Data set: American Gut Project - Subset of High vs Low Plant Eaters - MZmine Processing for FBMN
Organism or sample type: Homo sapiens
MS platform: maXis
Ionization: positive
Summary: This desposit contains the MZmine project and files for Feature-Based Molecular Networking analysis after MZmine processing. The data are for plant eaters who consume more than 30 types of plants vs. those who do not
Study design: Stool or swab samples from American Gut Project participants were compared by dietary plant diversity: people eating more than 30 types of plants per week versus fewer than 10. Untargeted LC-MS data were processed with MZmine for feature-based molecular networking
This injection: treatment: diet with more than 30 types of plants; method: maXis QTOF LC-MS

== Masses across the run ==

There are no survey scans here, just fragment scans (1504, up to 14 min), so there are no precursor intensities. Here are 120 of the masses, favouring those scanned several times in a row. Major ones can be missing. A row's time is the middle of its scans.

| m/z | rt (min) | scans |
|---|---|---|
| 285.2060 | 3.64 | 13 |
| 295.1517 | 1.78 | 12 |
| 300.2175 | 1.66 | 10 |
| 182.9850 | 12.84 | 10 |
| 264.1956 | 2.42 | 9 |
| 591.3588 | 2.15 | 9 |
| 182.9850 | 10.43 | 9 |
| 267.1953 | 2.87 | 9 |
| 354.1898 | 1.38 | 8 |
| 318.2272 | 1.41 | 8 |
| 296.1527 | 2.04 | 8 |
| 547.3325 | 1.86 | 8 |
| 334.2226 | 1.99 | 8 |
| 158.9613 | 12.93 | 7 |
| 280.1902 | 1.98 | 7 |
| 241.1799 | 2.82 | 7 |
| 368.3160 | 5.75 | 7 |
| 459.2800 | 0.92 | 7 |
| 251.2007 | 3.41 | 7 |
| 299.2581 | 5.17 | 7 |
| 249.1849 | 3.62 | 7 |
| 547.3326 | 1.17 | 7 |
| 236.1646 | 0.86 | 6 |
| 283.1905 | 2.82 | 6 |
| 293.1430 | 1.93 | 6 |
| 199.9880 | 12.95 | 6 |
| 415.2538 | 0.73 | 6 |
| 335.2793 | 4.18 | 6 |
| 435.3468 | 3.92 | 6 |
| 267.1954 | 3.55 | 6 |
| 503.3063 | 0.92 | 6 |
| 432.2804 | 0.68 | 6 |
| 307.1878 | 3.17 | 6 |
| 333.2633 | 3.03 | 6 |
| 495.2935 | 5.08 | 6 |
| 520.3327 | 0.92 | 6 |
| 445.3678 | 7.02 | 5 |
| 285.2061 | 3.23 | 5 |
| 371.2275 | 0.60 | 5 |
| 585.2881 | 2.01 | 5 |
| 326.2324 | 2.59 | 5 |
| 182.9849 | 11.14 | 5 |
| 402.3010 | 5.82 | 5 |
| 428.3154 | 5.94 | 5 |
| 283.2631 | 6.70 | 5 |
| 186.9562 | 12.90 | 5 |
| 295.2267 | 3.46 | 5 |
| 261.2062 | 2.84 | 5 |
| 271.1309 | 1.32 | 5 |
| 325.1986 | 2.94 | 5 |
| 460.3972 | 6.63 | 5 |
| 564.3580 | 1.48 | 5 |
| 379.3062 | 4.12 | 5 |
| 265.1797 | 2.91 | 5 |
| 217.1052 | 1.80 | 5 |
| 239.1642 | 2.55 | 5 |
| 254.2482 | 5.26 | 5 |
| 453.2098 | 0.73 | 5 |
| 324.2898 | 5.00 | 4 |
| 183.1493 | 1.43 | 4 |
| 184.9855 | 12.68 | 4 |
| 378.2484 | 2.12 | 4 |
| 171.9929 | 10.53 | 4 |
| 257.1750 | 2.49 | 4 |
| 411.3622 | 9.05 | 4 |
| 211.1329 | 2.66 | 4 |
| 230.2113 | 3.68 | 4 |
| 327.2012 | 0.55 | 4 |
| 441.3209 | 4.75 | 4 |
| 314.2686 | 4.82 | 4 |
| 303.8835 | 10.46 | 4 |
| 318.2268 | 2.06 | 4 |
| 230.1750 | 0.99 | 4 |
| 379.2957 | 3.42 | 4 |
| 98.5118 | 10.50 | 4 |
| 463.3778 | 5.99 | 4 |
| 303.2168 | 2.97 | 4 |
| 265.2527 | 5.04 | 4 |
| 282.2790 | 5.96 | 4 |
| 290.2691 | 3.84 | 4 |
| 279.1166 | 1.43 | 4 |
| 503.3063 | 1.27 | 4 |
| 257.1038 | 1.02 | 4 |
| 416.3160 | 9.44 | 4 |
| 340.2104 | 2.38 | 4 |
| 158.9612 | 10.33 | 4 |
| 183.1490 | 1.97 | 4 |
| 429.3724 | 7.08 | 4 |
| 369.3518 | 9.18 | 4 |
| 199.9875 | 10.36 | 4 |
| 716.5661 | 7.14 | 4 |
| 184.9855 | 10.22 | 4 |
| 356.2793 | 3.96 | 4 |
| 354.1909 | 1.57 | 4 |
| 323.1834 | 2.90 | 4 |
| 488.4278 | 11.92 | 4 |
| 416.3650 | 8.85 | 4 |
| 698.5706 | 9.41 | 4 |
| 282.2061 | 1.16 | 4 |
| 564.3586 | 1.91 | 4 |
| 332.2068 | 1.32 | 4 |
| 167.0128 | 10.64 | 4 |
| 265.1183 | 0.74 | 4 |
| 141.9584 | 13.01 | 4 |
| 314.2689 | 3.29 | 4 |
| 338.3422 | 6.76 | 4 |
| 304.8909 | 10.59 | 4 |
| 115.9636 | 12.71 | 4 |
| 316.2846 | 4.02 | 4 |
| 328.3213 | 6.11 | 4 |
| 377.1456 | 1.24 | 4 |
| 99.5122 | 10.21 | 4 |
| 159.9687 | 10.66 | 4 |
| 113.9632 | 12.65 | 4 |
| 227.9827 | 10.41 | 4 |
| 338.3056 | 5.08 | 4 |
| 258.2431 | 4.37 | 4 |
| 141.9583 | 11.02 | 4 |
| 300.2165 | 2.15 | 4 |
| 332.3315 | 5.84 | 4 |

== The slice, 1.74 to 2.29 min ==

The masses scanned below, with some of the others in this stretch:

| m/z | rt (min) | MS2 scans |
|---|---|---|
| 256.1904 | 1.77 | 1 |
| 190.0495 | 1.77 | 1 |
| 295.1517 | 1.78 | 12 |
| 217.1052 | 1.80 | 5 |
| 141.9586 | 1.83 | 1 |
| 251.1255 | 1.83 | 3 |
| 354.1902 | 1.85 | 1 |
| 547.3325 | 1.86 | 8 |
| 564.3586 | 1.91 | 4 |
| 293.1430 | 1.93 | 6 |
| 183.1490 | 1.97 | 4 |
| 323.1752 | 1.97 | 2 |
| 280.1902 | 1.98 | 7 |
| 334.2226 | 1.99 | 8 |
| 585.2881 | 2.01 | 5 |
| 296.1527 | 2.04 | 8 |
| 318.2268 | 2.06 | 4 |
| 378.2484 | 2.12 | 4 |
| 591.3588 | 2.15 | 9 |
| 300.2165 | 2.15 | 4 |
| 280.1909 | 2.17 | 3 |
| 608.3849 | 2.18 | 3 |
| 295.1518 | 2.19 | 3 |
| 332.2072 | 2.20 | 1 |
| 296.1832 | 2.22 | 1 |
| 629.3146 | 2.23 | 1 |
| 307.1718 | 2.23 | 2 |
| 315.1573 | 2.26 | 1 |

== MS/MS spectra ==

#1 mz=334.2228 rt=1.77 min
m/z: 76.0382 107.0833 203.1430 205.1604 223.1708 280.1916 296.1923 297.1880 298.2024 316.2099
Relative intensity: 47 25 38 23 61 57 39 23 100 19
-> Best ion formula, uncertain: C16H32NO6+. This scan alone may not settle the call.

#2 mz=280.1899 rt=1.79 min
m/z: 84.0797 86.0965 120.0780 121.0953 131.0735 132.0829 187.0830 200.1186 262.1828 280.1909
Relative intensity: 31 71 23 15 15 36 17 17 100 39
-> Best ion formula, uncertain: C16H26NO3+.

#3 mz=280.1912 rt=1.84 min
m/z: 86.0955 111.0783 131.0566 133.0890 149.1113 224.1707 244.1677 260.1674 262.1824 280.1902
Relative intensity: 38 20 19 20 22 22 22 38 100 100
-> Best ion formula, uncertain: C16H26NO3+. Much of the strong signal is not assigned to this ion.

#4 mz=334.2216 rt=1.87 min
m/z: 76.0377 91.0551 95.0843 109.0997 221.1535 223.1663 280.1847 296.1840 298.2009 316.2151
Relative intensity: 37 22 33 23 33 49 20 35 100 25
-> Best ion formula, uncertain: C16H32NO6+.

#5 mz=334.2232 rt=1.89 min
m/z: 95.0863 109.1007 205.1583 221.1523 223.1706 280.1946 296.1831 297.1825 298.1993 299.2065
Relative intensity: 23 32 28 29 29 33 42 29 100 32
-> Best ion formula, uncertain: C16H32NO6+. This scan alone may not settle the call.

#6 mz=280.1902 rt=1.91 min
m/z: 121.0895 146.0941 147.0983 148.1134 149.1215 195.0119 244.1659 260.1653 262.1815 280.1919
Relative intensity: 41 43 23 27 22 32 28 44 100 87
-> Unassigned.

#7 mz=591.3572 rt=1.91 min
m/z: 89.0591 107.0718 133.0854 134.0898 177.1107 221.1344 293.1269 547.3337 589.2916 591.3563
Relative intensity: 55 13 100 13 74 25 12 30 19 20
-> [M+H]+ of C26H54O14, probably HO-PEG13-OH, OCCOCCOCCOCCOCCOCCOCCOCCOCCOCCOCCOCCOCCO. Confidence 0.83. Class: Organooxygen compounds.
Assigned peaks:
89.0591 = C4H9O2+ from *CCOCCO
133.0854 = C6H13O3+ from *CCOCCOCCO
177.1107 = C8H17O4+ from *CCOCCOCCOCCO
591.3563 = C26H55O14+ (precursor)
Ranked candidates for C26H54O14 [M+H]+:
HO-PEG13-OH, OCCOCCOCCOCCOCCOCCOCCOCCOCCOCCOCCOCCOCCO, p=0.83
not listed, p=0.17

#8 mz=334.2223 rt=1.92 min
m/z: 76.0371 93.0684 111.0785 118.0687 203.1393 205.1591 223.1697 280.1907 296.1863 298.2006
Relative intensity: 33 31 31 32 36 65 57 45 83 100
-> Best ion formula, uncertain: C16H32NO6+. Much of the strong signal is not assigned to this ion.

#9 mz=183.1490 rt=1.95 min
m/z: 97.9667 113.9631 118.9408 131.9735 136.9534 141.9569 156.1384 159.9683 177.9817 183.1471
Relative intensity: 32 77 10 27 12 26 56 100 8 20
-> C10H19N2O+; most likely C10H18N2O as [M+H]+. No structure assigned. Much of the strong signal is not assigned to this ion.

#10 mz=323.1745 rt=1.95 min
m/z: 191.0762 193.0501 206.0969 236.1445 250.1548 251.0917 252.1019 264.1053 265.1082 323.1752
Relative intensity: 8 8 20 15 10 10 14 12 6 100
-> The ion is C20H23N2O2+.

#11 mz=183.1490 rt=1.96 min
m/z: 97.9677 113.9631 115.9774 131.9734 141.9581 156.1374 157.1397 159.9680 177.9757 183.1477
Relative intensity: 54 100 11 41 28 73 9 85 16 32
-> C10H19N2O+; most likely C10H18N2O as [M+H]+. No structure assigned. Much of the strong signal is not assigned to this ion.

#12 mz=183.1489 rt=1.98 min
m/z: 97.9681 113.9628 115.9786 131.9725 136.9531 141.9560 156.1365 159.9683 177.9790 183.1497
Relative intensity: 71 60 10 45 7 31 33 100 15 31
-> Reads as inorganic or metal-containing ion. This scan alone may not settle the call. Confidence 0.78.

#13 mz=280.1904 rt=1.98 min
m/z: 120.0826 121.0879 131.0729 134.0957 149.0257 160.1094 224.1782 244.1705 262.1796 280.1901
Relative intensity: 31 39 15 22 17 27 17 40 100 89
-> The ion is C16H26NO3+. Confidence 0.99.
Assigned peaks:
121.0879 = C8H11N+•
131.0729 = C9H9N+•
134.0957 = C9H12N+
262.1796 = C16H24NO2+
280.1901 = C16H26NO3+ (precursor)
Ranked candidates for C16H25NO3 [M+H]+:
Serratine, CC1(O)CC(O)C23CCCN4CCCC42C(=O)CC3C1, p=0.14
CC1CC2CC(=O)C3(O)CCCN4CCCC23C4(O)C1, p=0.08
CC1CC(O)C23CCCN4CCCC42C(=O)CC3C1O, p=0.05
CC1CC2CC(=O)C3(O)CCCN4CCCC2(O)C43C1, p=0.03
not listed, p=0.70

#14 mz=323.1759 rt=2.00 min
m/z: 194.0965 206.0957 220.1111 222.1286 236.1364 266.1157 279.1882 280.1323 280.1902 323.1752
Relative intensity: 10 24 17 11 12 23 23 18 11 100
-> Tentatively Apovincaminic acid, CCC12C=C(C(=O)O)n3c4c(c5ccccc53)CCN(CCC1)C42 (C20H22N2O2, [M+H]+).

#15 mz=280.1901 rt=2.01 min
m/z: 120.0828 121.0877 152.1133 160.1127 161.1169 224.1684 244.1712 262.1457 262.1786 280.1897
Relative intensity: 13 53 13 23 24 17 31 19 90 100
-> C16H26NO3+; most likely C16H25NO3 as [M+H]+. No structure assigned. Confidence 0.74.
Assigned peaks:
121.0877 = C8H11N+•
161.1169 = C8H17O3+
262.1786 = C16H24NO2+
280.1897 = C16H26NO3+ (precursor)
Ranked candidates for C16H25NO3 [M+H]+:
Serratine, CC1(O)CC(O)C23CCCN4CCCC42C(=O)CC3C1, p=0.14
CC1CC(O)C23CCCN4CCCC42C(=O)CC3C1O, p=0.08
CC1CC2CC(=O)C3(O)CCCN4CCCC23C4(O)C1, p=0.05
not listed, p=0.73

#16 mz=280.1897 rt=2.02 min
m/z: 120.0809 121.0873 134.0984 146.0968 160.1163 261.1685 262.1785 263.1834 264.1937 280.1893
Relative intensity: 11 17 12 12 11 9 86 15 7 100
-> Best ion formula, uncertain: C16H26NO3+. Confidence 0.72.
Assigned peaks:
120.0809 = C8H10N+
121.0873 = C8H11N+•
146.0968 = C10H12N+
262.1785 = C16H24NO2+
280.1893 = C16H26NO3+ (precursor)

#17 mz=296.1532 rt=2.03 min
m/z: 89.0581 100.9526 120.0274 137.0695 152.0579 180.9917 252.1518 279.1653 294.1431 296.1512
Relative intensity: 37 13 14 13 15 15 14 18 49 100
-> No confident match or formula.

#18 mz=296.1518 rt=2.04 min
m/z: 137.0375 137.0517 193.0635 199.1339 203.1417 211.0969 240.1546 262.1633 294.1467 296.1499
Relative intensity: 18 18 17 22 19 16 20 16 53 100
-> Neutral losses: H2S to 262.1633.

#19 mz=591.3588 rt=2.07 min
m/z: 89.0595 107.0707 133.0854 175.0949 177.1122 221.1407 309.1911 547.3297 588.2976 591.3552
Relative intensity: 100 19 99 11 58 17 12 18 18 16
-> Formula C26H54O14, ion [M+H]+. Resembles HO-PEG13-OH (OCCOCCOCCOCCOCCOCCOCCOCCOCCOCCOCCOCCOCCO) but not peak for peak; possibly an isomer.
Assigned peaks:
89.0595 = C4H9O2+
133.0854 = C6H13O3+
177.1122 = C8H17O4+
591.3552 = C26H55O14+ (precursor)

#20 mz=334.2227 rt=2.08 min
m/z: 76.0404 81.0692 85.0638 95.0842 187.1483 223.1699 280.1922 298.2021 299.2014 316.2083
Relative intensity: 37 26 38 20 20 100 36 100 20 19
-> Best ion formula, uncertain: C16H32NO6+.

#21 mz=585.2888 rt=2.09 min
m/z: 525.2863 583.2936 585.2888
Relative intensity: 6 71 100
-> Best ion formula, uncertain: C24H50KO13+. This ion alone may not settle the call.

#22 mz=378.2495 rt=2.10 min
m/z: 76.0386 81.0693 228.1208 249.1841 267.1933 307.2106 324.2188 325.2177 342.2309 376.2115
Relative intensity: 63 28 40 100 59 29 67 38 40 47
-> Fragments with one fitting formula: 81.0693 C6H9+, 76.0386 C2H6NO2+.

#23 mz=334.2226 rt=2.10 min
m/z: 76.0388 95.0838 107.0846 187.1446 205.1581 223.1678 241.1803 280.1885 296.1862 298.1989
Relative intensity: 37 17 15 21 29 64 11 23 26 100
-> Best ion formula, uncertain: C16H32NO6+.

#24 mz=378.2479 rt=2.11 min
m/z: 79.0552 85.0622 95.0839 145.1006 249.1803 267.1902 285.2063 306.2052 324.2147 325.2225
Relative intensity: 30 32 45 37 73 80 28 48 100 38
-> Best ion formula, uncertain: C18H36NO7+.

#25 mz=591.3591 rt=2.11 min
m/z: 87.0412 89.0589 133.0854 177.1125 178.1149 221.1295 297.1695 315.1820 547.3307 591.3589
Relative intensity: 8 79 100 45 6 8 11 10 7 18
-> [M+H]+ of C26H54O14, probably HO-PEG13-OH, OCCOCCOCCOCCOCCOCCOCCOCCOCCOCCOCCOCCOCCO. Confidence 0.88. Class: Organooxygen compounds.
Assigned peaks:
89.0589 = C4H9O2+ from *CCOCCO
133.0854 = C6H13O3+ from *CCOCCOCCO
177.1125 = C8H17O4+ from *CCOCCOCCOCCO
297.1695 = C16H25O5+
547.3307 = C24H51O13+
591.3589 = C26H55O14+ (precursor)
Ranked candidates for C26H54O14 [M+H]+:
HO-PEG13-OH, OCCOCCOCCOCCOCCOCCOCCOCCOCCOCCOCCOCCOCCO, p=0.88
not listed, p=0.12

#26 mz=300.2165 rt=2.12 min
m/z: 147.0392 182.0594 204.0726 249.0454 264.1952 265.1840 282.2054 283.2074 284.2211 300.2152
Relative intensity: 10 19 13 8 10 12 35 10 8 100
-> The ion is C16H30NO4+.

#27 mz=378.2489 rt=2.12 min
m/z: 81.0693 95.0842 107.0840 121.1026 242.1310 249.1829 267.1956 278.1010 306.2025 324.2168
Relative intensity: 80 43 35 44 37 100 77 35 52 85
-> Neutral losses: 3 H2O to 324.2168. Fragments with one fitting formula: 81.0693 C6H9+.

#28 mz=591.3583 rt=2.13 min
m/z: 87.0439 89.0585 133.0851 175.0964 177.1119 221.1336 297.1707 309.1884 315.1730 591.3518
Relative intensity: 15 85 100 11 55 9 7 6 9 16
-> Best structure, with high confidence: HO-PEG13-OH, OCCOCCOCCOCCOCCOCCOCCOCCOCCOCCOCCOCCOCCO (C26H54O14, [M+H]+). Confidence 0.91. Class: Organooxygen compounds.
Assigned peaks:
87.0439 = C4H7O2+
89.0585 = C4H9O2+ from *CCOCCO
133.0851 = C6H13O3+ from *CCOCCOCCO
175.0964 = C8H15O4+
177.1119 = C8H17O4+ from *CCOCCOCCOCCO
315.1730 = C23H23O+
591.3518 = C26H55O14+ (precursor)
Ranked candidates for C26H54O14 [M+H]+:
HO-PEG13-OH, OCCOCCOCCOCCOCCOCCOCCOCCOCCOCCOCCOCCOCCO, p=0.91
not listed, p=0.09

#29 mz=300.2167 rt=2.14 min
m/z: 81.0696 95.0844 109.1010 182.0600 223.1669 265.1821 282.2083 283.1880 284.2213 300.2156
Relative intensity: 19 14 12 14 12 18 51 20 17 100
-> Best ion formula, uncertain: C16H30NO4+.

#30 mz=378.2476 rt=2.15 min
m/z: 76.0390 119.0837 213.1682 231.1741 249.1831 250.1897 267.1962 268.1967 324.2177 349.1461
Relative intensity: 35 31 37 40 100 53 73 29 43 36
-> Fragments with one fitting formula: 76.0390 C2H6NO2+.

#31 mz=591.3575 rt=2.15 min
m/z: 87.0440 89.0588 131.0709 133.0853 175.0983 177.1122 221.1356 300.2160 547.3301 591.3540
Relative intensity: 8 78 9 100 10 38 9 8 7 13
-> Formula C26H54O14, ion [M+H]+. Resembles HO-PEG13-OH (OCCOCCOCCOCCOCCOCCOCCOCCOCCOCCOCCOCCOCCO) but not peak for peak; possibly an isomer.
Assigned peaks:
87.0440 = C4H7O2+
89.0588 = C4H9O2+
131.0709 = C6H11O3+
133.0853 = C6H13O3+
177.1122 = C8H17O4+
591.3540 = C26H55O14+ (precursor)

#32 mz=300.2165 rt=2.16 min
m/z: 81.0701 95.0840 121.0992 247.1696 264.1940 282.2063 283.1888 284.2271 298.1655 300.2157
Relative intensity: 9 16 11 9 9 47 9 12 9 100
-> The ion is C16H30NO4+.

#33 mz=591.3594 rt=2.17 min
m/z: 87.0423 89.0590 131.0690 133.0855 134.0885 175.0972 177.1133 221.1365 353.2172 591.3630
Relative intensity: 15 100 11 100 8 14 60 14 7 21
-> [M+H]+ of C26H54O14, probably HO-PEG13-OH, OCCOCCOCCOCCOCCOCCOCCOCCOCCOCCOCCOCCOCCO. This scan alone may not settle the call. Confidence 0.78.
Assigned peaks:
89.0590 = C4H9O2+ from *CCOCCO
131.0690 = C6H11O3+
133.0855 = C6H13O3+ from *CCOCCOCCO
353.2172 = C16H33O8+ from *CCOCCOCCOCCOCCOCCOCCOCCO
591.3630 = C26H55O14+ (precursor)
Ranked candidates for C26H54O14 [M+H]+:
HO-PEG13-OH, OCCOCCOCCOCCOCCOCCOCCOCCOCCOCCOCCOCCOCCO, p=0.78
not listed, p=0.22

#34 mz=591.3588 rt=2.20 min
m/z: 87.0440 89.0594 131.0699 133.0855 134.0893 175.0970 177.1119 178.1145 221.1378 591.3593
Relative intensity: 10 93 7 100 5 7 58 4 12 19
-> Putatively HO-PEG13-OH (C26H54O14, [M+H]+): OCCOCCOCCOCCOCCOCCOCCOCCOCCOCCOCCOCCOCCO.
Assigned peaks:
87.0440 = C4H7O2+
89.0594 = C4H9O2+ from *CCOCCO
131.0699 = C6H11O3+
133.0855 = C6H13O3+ from *CCOCCOCCO
177.1119 = C8H17O4+ from *CCOCCOCCOCCO
221.1378 = C10H21O5+ from *CCOCCOCCOCCOCCO
591.3593 = C26H55O14+ (precursor)

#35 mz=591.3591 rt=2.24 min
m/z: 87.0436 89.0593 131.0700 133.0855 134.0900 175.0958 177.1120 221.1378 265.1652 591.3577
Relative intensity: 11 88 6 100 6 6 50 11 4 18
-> [M+H]+ of HO-PEG13-OH (C26H54O14); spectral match. OCCOCCOCCOCCOCCOCCOCCOCCOCCOCCOCCOCCOCCO A positional isomer or stereoisomer could give the same spectrum.
Assigned peaks:
87.0436 = C4H7O2+
89.0593 = C4H9O2+ from *CCOCCO
131.0700 = C6H11O3+
133.0855 = C6H13O3+ from *CCOCCOCCO
175.0958 = C8H15O4+
177.1120 = C8H17O4+ from *CCOCCOCCOCCO
221.1378 = C10H21O5+ from *CCOCCOCCOCCOCCO
591.3577 = C26H55O14+ (precursor)

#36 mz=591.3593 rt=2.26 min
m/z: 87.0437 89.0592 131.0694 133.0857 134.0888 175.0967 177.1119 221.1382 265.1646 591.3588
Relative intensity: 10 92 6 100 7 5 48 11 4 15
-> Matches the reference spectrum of HO-PEG13-OH. Formula C26H54O14, ion [M+H]+, structure OCCOCCOCCOCCOCCOCCOCCOCCOCCOCCOCCOCCOCCO. No standard was run, so an isomer is possible.
Assigned peaks:
87.0437 = C4H7O2+
89.0592 = C4H9O2+ from *CCOCCO
131.0694 = C6H11O3+
133.0857 = C6H13O3+ from *CCOCCOCCO
175.0967 = C8H15O4+
177.1119 = C8H17O4+ from *CCOCCOCCOCCO
221.1382 = C10H21O5+ from *CCOCCOCCOCCOCCO
265.1646 = C12H25O6+ from *CCOCCOCCOCCOCCOCCO
591.3588 = C26H55O14+ (precursor)

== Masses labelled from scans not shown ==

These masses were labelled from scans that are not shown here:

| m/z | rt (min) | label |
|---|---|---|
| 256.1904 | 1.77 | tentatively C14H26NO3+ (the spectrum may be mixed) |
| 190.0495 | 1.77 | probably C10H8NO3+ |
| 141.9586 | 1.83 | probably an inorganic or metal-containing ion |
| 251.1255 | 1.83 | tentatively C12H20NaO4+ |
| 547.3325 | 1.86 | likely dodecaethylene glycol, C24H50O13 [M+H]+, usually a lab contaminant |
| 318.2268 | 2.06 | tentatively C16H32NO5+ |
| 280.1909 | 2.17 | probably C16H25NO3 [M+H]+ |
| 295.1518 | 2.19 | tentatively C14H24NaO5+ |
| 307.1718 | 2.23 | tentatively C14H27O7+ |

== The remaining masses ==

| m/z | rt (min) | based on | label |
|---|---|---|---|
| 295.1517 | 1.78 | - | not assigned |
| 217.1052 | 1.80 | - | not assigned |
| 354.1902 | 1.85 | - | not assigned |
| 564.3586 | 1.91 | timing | probably [M+NH4]+ of the molecule that gives 547.3325 (likely dodecaethylene glycol), usually a lab contaminant |
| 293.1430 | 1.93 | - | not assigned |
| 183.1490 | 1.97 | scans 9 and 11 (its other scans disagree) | probably C10H18N2O [M+H]+ (the spectrum may be mixed) |
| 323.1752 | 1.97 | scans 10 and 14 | tentatively Apovincaminic acid, C20H22N2O2 [M+H]+ |
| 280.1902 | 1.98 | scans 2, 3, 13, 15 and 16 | probably C16H25NO3 [M+H]+ |
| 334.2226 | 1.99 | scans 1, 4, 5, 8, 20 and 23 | tentatively C16H32NO6+ |
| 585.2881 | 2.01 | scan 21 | tentatively C24H50KO13+ |
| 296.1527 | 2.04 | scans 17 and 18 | not assigned |
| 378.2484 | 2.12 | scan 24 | tentatively C18H36NO7+ |
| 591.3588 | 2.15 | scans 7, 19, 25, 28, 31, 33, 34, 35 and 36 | likely HO-PEG13-OH, C26H54O14 [M+H]+, usually a lab contaminant |
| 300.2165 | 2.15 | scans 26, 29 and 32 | probably C16H30NO4+ |
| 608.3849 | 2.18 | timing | probably [M+NH4]+ of the molecule that gives 591.3588 (likely HO-PEG13-OH), usually a lab contaminant |
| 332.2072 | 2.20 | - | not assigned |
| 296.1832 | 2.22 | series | probably an ethoxylated polymer, in a series 44.026 Da apart in neutral mass |
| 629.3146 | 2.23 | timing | probably [M+K]+ of the molecule that gives 591.3588 (likely HO-PEG13-OH), usually a lab contaminant |
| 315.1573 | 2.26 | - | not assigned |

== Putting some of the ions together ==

- At 1.86 min, 2 masses probably come from one molecule, likely dodecaethylene glycol (C24H50O13), usually a lab contaminant: 547.3325 [M+H]+ and 564.3586 [M+NH4]+.
- At 2.15 min, 3 masses probably come from one molecule, likely HO-PEG13-OH (C26H54O14), usually a lab contaminant: 591.3588 [M+H]+, 608.3849 [M+NH4]+ and 629.3146 [M+K]+.